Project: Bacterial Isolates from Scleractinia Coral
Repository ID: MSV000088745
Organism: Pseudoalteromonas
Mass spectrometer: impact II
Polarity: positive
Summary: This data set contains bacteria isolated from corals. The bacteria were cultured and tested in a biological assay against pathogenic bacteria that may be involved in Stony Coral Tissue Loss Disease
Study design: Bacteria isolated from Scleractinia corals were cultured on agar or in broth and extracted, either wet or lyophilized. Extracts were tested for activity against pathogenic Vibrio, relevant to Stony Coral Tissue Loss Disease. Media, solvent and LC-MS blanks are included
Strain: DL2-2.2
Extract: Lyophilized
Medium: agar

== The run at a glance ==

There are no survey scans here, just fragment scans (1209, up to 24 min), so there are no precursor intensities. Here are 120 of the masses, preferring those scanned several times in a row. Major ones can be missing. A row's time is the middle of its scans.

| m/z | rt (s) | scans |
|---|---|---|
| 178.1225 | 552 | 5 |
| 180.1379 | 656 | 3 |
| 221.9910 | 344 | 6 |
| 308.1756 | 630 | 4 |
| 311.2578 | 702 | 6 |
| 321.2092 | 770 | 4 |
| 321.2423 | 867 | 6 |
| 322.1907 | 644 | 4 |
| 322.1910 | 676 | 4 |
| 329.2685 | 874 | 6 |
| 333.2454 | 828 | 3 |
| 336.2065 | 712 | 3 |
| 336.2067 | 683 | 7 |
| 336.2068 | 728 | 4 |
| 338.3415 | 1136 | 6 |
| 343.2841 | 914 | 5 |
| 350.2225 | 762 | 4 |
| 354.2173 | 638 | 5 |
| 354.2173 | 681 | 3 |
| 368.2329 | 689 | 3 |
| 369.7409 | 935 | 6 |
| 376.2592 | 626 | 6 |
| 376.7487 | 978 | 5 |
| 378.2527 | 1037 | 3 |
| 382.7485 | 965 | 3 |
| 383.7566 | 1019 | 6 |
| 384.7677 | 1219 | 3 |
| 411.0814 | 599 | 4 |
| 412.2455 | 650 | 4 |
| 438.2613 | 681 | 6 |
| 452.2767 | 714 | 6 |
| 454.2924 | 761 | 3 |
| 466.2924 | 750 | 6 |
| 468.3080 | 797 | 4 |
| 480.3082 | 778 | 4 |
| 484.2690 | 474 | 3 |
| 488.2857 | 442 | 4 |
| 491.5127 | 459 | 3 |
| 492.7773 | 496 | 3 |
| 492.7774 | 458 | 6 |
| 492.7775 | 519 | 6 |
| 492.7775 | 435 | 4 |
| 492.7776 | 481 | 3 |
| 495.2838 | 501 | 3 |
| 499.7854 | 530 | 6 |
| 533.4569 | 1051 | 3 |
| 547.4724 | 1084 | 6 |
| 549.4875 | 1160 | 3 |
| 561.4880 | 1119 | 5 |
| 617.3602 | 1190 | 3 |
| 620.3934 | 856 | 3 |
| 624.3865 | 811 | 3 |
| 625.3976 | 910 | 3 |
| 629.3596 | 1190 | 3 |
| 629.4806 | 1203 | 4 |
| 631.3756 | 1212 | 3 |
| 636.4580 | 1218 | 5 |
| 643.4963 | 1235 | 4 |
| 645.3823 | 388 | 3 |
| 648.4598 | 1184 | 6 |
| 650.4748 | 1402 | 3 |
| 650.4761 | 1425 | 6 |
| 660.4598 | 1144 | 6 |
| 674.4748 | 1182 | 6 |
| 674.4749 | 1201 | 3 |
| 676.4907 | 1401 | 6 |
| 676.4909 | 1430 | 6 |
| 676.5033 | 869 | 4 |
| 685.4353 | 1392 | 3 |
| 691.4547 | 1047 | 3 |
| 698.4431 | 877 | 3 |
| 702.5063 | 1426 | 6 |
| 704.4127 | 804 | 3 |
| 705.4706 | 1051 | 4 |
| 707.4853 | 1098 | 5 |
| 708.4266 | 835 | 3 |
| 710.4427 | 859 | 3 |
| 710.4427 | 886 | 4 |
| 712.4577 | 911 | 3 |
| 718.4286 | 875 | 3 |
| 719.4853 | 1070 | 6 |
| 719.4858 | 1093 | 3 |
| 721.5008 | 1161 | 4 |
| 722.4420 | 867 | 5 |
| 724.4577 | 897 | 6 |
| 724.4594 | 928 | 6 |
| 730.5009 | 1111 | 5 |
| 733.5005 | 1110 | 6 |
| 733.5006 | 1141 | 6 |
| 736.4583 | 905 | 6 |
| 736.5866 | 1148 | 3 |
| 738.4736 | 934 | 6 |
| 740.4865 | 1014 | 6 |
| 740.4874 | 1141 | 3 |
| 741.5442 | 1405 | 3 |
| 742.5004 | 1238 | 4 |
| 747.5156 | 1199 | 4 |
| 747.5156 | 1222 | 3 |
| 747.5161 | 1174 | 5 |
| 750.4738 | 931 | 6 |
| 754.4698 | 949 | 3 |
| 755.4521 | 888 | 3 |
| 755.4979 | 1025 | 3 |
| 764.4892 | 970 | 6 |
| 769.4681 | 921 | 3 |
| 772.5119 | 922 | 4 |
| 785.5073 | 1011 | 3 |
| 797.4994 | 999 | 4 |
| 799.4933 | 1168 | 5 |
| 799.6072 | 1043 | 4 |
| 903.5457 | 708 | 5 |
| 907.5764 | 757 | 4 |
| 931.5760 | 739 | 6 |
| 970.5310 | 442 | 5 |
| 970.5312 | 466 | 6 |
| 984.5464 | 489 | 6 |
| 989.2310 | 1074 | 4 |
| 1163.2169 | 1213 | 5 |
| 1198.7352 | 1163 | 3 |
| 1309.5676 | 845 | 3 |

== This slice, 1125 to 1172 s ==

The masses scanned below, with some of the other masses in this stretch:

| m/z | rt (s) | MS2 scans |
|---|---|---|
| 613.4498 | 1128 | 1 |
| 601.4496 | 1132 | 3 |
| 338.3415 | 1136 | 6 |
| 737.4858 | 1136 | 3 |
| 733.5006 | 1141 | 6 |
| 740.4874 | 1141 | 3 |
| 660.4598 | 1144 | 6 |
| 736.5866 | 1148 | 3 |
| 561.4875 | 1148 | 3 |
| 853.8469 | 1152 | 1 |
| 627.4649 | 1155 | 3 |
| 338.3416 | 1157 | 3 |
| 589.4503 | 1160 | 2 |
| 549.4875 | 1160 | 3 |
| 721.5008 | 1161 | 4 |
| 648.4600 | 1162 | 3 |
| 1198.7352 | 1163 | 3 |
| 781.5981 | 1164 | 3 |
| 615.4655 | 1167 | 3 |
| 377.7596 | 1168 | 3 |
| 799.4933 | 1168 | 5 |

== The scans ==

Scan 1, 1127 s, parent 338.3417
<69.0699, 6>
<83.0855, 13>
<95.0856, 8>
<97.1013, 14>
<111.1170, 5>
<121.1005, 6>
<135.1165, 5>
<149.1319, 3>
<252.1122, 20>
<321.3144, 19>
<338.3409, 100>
Composition C22H44NO+; not identified further. Confidence 1.00. Class: Fatty Acyls.
Annotated peaks: 69.0699 = C5H9+; 83.0855 = C6H11+; 95.0856 = C7H11+; 97.1013 = C7H13+; 111.1170 = C8H15+; 121.1005 = C9H13+; 135.1165 = C10H15+; 149.1319 = C11H17+; 321.3144 = C22H41O+ (NH3 lost); 338.3409 = C22H44NO+ precursor

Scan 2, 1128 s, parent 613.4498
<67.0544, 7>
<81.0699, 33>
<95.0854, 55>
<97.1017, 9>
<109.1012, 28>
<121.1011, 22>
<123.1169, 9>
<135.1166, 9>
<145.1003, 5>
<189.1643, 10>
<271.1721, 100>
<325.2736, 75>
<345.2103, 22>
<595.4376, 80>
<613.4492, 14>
Small ions: 135.1166 C10H15+, 123.1169 C9H15+, 121.1011 C9H13+, 109.1012 C8H13+, 97.1017 C7H13+, 95.0854 C7H11+, 81.0699 C6H9+, 67.0544 C5H7+. Ranked ion formulas (unconfirmed): C35H65O6S+, score 0.20.

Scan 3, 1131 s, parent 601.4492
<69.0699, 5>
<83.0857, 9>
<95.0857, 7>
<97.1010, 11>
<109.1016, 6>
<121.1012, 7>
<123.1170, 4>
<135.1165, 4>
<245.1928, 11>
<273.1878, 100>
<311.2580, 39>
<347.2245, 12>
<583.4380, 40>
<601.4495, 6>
Losses from the precursor: H2O to 583.4380. Small ions: 121.1012 C9H13+, 109.1016 C8H13+, 97.1010 C7H13+, 95.0857 C7H11+, 83.0857 C6H11+. Ranked ion formulas (unconfirmed): C34H65O6S+, score 0.50.

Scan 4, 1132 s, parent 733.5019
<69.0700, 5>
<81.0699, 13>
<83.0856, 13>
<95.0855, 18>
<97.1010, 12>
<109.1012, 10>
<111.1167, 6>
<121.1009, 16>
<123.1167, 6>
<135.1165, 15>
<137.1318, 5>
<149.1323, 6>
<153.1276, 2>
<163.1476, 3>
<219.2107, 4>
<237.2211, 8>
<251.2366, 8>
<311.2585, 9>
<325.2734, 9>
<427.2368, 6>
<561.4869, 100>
Tentative composition C39H74O10P+.
Annotated peaks: 69.0700 = C5H9+; 81.0699 = C6H9+; 83.0856 = C6H11+; 95.0855 = C7H11+; 97.1010 = C7H13+; 109.1012 = C8H13+; 111.1167 = C8H15+; 121.1009 = C9H13+; 123.1167 = C9H15+; 135.1165 = C10H15+; 137.1318 = C10H17+; 149.1323 = C11H17+; 237.2211 = C16H29O+; 251.2366 = C17H31O+; 311.2585 = C19H35O3+; 325.2734 = C20H37O3+; 561.4869 = C36H65O4+

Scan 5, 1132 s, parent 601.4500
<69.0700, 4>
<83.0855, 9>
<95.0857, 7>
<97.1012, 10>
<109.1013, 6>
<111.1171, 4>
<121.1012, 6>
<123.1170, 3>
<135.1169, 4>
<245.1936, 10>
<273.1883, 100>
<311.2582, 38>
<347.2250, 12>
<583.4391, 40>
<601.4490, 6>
Losses from the precursor: H2O to 583.4391. Small ions: 121.1012 C9H13+, 109.1013 C8H13+, 97.1012 C7H13+, 95.0857 C7H11+, 83.0855 C6H11+. Ranked ion formulas (unconfirmed): C34H65O6S+, score 0.28.

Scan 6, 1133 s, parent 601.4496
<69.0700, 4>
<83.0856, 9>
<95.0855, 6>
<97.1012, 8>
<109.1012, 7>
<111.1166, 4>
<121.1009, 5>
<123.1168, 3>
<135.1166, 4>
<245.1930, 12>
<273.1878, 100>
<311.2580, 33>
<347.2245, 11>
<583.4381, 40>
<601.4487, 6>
Losses from the precursor: H2O to 583.4381. Small ions: 109.1012 C8H13+, 97.1012 C7H13+, 95.0855 C7H11+, 83.0856 C6H11+. Ranked ion formulas (unconfirmed): C34H65O6S+, score 0.48.

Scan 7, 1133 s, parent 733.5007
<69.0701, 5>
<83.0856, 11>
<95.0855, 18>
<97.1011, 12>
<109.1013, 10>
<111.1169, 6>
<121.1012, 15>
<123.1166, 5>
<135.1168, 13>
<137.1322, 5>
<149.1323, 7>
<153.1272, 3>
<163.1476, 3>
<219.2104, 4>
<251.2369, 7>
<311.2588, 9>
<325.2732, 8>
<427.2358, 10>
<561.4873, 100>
Tentative composition C39H74O10P+.
Annotated peaks: 69.0701 = C5H9+; 83.0856 = C6H11+; 95.0855 = C7H11+; 97.1011 = C7H13+; 109.1013 = C8H13+; 111.1169 = C8H15+; 121.1012 = C9H13+; 123.1166 = C9H15+; 135.1168 = C10H15+; 137.1322 = C10H17+; 149.1323 = C11H17+; 251.2369 = C17H31O+; 311.2588 = C19H35O3+; 325.2732 = C20H37O3+; 561.4873 = C36H65O4+

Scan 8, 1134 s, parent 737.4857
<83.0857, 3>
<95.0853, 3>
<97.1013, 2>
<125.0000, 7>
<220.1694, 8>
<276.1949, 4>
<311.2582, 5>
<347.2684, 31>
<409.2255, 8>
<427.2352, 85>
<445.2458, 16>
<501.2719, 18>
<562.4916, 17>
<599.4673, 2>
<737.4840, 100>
Ranked ion formulas (unconfirmed): C40H70N2O8P+, score 0.35.

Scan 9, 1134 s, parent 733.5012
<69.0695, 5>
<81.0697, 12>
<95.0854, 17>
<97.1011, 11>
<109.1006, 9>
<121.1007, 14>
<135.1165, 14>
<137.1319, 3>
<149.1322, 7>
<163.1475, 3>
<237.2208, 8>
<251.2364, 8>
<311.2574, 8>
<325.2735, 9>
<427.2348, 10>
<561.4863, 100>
Tentative composition C39H74O10P+.
Annotated peaks: 69.0695 = C5H9+; 81.0697 = C6H9+; 95.0854 = C7H11+; 97.1011 = C7H13+; 109.1006 = C8H13+; 121.1007 = C9H13+; 135.1165 = C10H15+; 149.1322 = C11H17+; 237.2208 = C16H29O+; 251.2364 = C17H31O+; 311.2574 = C19H35O3+; 325.2735 = C20H37O3+; 561.4863 = C36H65O4+

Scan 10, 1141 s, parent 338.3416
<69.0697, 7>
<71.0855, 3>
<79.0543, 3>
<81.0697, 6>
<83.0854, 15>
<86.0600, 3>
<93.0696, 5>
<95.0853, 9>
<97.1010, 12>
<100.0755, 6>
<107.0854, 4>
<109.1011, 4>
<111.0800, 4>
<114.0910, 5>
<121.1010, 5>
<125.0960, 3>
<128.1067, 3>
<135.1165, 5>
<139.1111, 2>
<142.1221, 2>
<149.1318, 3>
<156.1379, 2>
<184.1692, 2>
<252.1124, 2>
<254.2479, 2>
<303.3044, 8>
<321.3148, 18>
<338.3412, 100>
Ion C22H44NO+, likely [M+H]+ of C22H43NO; structure open. Confidence 0.94. Class: Fatty Acyls.
Annotated peaks: 69.0697 = C5H9+; 71.0855 = C5H11+; 79.0543 = C6H7+; 81.0697 = C6H9+; 83.0854 = C6H11+; 86.0600 = C4H8NO+; 93.0696 = C7H9+; 95.0853 = C7H11+; 97.1010 = C7H13+; 100.0755 = C5H10NO+; 107.0854 = C8H11+; 109.1011 = C8H13+; 111.0800 = C7H11O+; 114.0910 = C6H12NO+; 121.1010 = C9H13+; 125.0960 = C8H13O+; 128.1067 = C7H14NO+; 135.1165 = C10H15+; 139.1111 = C9H15O+; 142.1221 = C8H16NO+; 149.1318 = C11H17+; 156.1379 = C9H18NO+; 184.1692 = C11H22NO+; 254.2479 = C16H32NO+ (C6H12 lost); 303.3044 = C22H39+ (H2O + NH3 lost); 321.3148 = C22H41O+ (NH3 lost); 338.3412 = C22H44NO+ precursor

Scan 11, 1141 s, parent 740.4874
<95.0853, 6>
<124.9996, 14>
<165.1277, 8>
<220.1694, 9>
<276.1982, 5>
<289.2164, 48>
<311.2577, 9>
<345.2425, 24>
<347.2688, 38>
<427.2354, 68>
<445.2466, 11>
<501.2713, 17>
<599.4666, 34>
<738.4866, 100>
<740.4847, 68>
Losses from the precursor: C2H8NO4P to 599.4666. Small ions: 165.1277 C11H17O+, 95.0853 C7H11+.

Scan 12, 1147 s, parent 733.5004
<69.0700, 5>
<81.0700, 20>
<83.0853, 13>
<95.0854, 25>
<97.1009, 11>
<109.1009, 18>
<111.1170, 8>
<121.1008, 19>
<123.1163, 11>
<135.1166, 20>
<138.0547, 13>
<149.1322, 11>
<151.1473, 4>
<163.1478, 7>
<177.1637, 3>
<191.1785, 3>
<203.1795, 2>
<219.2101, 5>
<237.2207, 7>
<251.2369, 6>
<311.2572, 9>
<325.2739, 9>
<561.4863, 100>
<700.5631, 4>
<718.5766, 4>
Tentative composition C39H74O10P+.
Annotated peaks: 69.0700 = C5H9+; 81.0700 = C6H9+; 83.0853 = C6H11+; 95.0854 = C7H11+; 97.1009 = C7H13+; 109.1009 = C8H13+; 111.1170 = C8H15+; 121.1008 = C9H13+; 123.1163 = C9H15+; 135.1166 = C10H15+; 149.1322 = C11H17+; 163.1478 = C12H19+; 219.2101 = C16H27+; 237.2207 = C16H29O+; 251.2369 = C17H31O+; 311.2572 = C19H35O3+; 325.2739 = C20H37O3+; 561.4863 = C36H65O4+

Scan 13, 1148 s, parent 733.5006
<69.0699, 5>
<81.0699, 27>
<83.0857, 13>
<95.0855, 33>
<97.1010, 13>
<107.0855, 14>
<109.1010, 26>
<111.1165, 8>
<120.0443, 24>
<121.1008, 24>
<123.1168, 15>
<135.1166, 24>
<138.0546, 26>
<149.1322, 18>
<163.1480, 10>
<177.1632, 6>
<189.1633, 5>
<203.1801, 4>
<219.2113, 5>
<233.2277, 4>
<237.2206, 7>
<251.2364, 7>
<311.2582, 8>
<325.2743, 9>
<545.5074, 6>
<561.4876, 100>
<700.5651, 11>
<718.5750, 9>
Tentative composition C39H74O10P+.
Annotated peaks: 69.0699 = C5H9+; 81.0699 = C6H9+; 83.0857 = C6H11+; 95.0855 = C7H11+; 97.1010 = C7H13+; 107.0855 = C8H11+; 109.1010 = C8H13+; 111.1165 = C8H15+; 121.1008 = C9H13+; 123.1168 = C9H15+; 135.1166 = C10H15+; 149.1322 = C11H17+; 163.1480 = C12H19+; 177.1632 = C13H21+; 189.1633 = C14H21+; 219.2113 = C16H27+; 237.2206 = C16H29O+; 251.2364 = C17H31O+; 311.2582 = C19H35O3+; 325.2743 = C20H37O3+; 545.5074 = C33H70O3P+; 561.4876 = C36H65O4+

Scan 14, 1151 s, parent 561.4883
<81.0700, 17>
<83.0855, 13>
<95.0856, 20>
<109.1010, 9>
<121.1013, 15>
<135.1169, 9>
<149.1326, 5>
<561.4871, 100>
Tentative composition C36H65O4+.
Annotated peaks: 81.0700 = C6H9+; 83.0855 = C6H11+; 95.0856 = C7H11+; 109.1010 = C8H13+; 121.1013 = C9H13+; 135.1169 = C10H15+; 149.1326 = C11H17+; 561.4871 = C36H65O4+ precursor

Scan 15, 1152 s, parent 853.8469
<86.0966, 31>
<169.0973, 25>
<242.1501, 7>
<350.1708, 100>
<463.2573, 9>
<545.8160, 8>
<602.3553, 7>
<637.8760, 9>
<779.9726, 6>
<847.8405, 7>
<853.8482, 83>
Small ions: 169.0973 C8H13N2O2+, 86.0966 C5H12N+. Commonly read as 86.0966 (leucine or isoleucine immonium), though other structures fit.

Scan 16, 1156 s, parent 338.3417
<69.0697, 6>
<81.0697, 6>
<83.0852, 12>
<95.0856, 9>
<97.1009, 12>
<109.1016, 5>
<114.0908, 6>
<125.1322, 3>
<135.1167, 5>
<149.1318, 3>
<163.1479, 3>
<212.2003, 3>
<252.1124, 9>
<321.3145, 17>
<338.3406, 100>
Tentatively the lipid FA 22:1 amide (C22H43NO, [M+H]+). Confidence 0.53.
Annotated peaks: 69.0697 = C5H9+; 81.0697 = C6H9+; 83.0852 = C6H11+; 95.0856 = C7H11+; 97.1009 = C7H13+; 109.1016 = C8H13+; 114.0908 = C6H12NO+; 125.1322 = C9H17+; 135.1167 = C10H15+; 149.1318 = C11H17+; 163.1479 = C12H19+; 212.2003 = C13H26NO+; 321.3145 = C22H41O+ (NH3 lost); 338.3406 = C22H44NO+ precursor

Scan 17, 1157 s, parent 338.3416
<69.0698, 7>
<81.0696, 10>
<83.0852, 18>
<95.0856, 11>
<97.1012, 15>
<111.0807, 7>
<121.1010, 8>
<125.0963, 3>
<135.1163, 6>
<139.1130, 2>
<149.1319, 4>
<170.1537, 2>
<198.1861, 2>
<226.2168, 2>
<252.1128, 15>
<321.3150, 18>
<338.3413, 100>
Tentatively the lipid FA 22:1 amide (C22H43NO, [M+H]+). Confidence 0.54.
Annotated peaks: 69.0698 = C5H9+; 81.0696 = C6H9+; 83.0852 = C6H11+; 95.0856 = C7H11+; 97.1012 = C7H13+; 111.0807 = C7H11O+; 121.1010 = C9H13+; 125.0963 = C8H13O+; 135.1163 = C10H15+; 149.1319 = C11H17+; 170.1537 = C10H20NO+; 226.2168 = C14H28NO+; 321.3150 = C22H41O+ (NH3 lost); 338.3413 = C22H44NO+ precursor

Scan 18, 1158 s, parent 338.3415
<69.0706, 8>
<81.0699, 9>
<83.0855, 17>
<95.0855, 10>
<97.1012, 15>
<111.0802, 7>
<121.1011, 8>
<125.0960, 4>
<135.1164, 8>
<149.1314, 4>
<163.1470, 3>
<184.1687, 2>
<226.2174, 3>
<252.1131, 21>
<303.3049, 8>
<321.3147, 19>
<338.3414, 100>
Tentatively the lipid FA 22:1 amide (C22H43NO, [M+H]+). Confidence 0.54.
Annotated peaks: 69.0706 = C5H9+; 81.0699 = C6H9+; 83.0855 = C6H11+; 95.0855 = C7H11+; 97.1012 = C7H13+; 111.0802 = C7H11O+; 121.1011 = C9H13+; 125.0960 = C8H13O+; 135.1164 = C10H15+; 149.1314 = C11H17+; 163.1470 = C12H19+; 184.1687 = C11H22NO+; 303.3049 = C22H39+ (H2O + NH3 lost); 321.3147 = C22H41O+ (NH3 lost); 338.3414 = C22H44NO+ precursor

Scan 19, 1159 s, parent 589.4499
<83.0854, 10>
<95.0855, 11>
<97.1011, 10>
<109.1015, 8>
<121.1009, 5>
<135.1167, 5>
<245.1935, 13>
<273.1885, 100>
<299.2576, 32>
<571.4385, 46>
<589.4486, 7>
Losses from the precursor: H2O to 571.4385. Small ions: 121.1009 C9H13+, 109.1015 C8H13+, 97.1011 C7H13+, 95.0855 C7H11+, 83.0854 C6H11+. Ranked ion formulas (unconfirmed): C33H65O6S+, score 0.32.

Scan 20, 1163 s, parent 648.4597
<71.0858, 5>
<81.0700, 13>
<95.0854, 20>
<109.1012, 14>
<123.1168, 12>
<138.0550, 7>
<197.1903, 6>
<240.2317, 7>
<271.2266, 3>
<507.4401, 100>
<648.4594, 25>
phosphatidylethanolamine; PE 29:1; C34H66NO8P; [M+H]+.
Annotated peaks: 71.0858 = C5H11+; 81.0700 = C6H9+; 95.0854 = C7H11+; 109.1012 = C8H13+; 123.1168 = C9H15+; 138.0550 = C7H8NO2+; 197.1903 = C13H25O+; 240.2317 = C15H30NO+; 507.4401 = C32H59O4+; 648.4594 = C34H67NO8P+ precursor

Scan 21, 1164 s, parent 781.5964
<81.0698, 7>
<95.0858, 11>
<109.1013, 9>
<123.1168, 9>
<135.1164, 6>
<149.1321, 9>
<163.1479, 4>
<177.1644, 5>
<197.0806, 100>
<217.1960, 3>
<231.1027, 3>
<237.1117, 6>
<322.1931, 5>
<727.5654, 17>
Losses from the precursor: 3 H2O to 727.5654. Small ions: 149.1321 C11H17+, 135.1164 C10H15+, 123.1168 C9H15+, 109.1013 C8H13+, 95.0858 C7H11+, 81.0698 C6H9+.

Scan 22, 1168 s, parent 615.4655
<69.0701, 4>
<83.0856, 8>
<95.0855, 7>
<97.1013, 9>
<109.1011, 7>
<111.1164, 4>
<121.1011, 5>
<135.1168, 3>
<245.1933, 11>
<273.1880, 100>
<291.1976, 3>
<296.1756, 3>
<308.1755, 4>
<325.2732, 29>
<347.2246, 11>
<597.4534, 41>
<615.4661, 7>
Losses from the precursor: H2O to 597.4534. Small ions: 109.1011 C8H13+, 97.1013 C7H13+, 95.0855 C7H11+, 83.0856 C6H11+. Ranked ion formulas (unconfirmed): C35H67O6S+, score 0.20.

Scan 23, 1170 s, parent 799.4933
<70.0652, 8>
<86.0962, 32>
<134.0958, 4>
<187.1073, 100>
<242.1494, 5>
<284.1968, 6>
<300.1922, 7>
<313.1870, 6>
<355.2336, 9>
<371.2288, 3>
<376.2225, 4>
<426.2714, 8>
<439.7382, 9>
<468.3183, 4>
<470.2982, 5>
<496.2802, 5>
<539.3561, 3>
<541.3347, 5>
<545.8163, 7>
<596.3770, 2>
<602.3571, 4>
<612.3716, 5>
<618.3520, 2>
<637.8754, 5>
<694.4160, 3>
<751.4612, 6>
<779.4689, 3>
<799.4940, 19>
Small ions: 86.0962 C5H12N+, 70.0652 C4H8N+. Commonly read as 86.0962 (leucine or isoleucine immonium), though other structures fit.

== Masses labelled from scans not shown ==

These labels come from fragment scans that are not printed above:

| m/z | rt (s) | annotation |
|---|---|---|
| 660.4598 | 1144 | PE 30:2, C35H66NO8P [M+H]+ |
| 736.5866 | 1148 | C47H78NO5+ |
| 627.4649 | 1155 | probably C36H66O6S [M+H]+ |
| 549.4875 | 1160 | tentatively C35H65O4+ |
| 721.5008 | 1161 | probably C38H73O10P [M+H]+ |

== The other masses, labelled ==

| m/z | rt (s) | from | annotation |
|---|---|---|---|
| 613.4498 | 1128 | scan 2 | unknown |
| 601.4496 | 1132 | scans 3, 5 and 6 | unknown |
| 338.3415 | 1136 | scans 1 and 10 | probably C22H43NO [M+H]+ |
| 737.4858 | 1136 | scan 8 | unknown |
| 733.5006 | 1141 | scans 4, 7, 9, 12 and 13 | tentatively C39H74O10P+ |
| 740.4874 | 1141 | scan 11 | unknown |
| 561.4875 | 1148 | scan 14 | tentatively C36H65O4+ |
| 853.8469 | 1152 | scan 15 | unknown |
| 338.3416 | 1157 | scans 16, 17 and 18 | tentatively FA 22:1 amide, C22H43NO [M+H]+, usually a lab contaminant |
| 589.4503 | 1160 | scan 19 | unknown |
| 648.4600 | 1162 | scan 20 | PE 29:1, C34H66NO8P [M+H]+ |
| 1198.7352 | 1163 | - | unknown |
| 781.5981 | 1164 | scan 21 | unknown |
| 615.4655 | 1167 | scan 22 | unknown |
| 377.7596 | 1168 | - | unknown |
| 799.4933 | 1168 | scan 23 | unknown |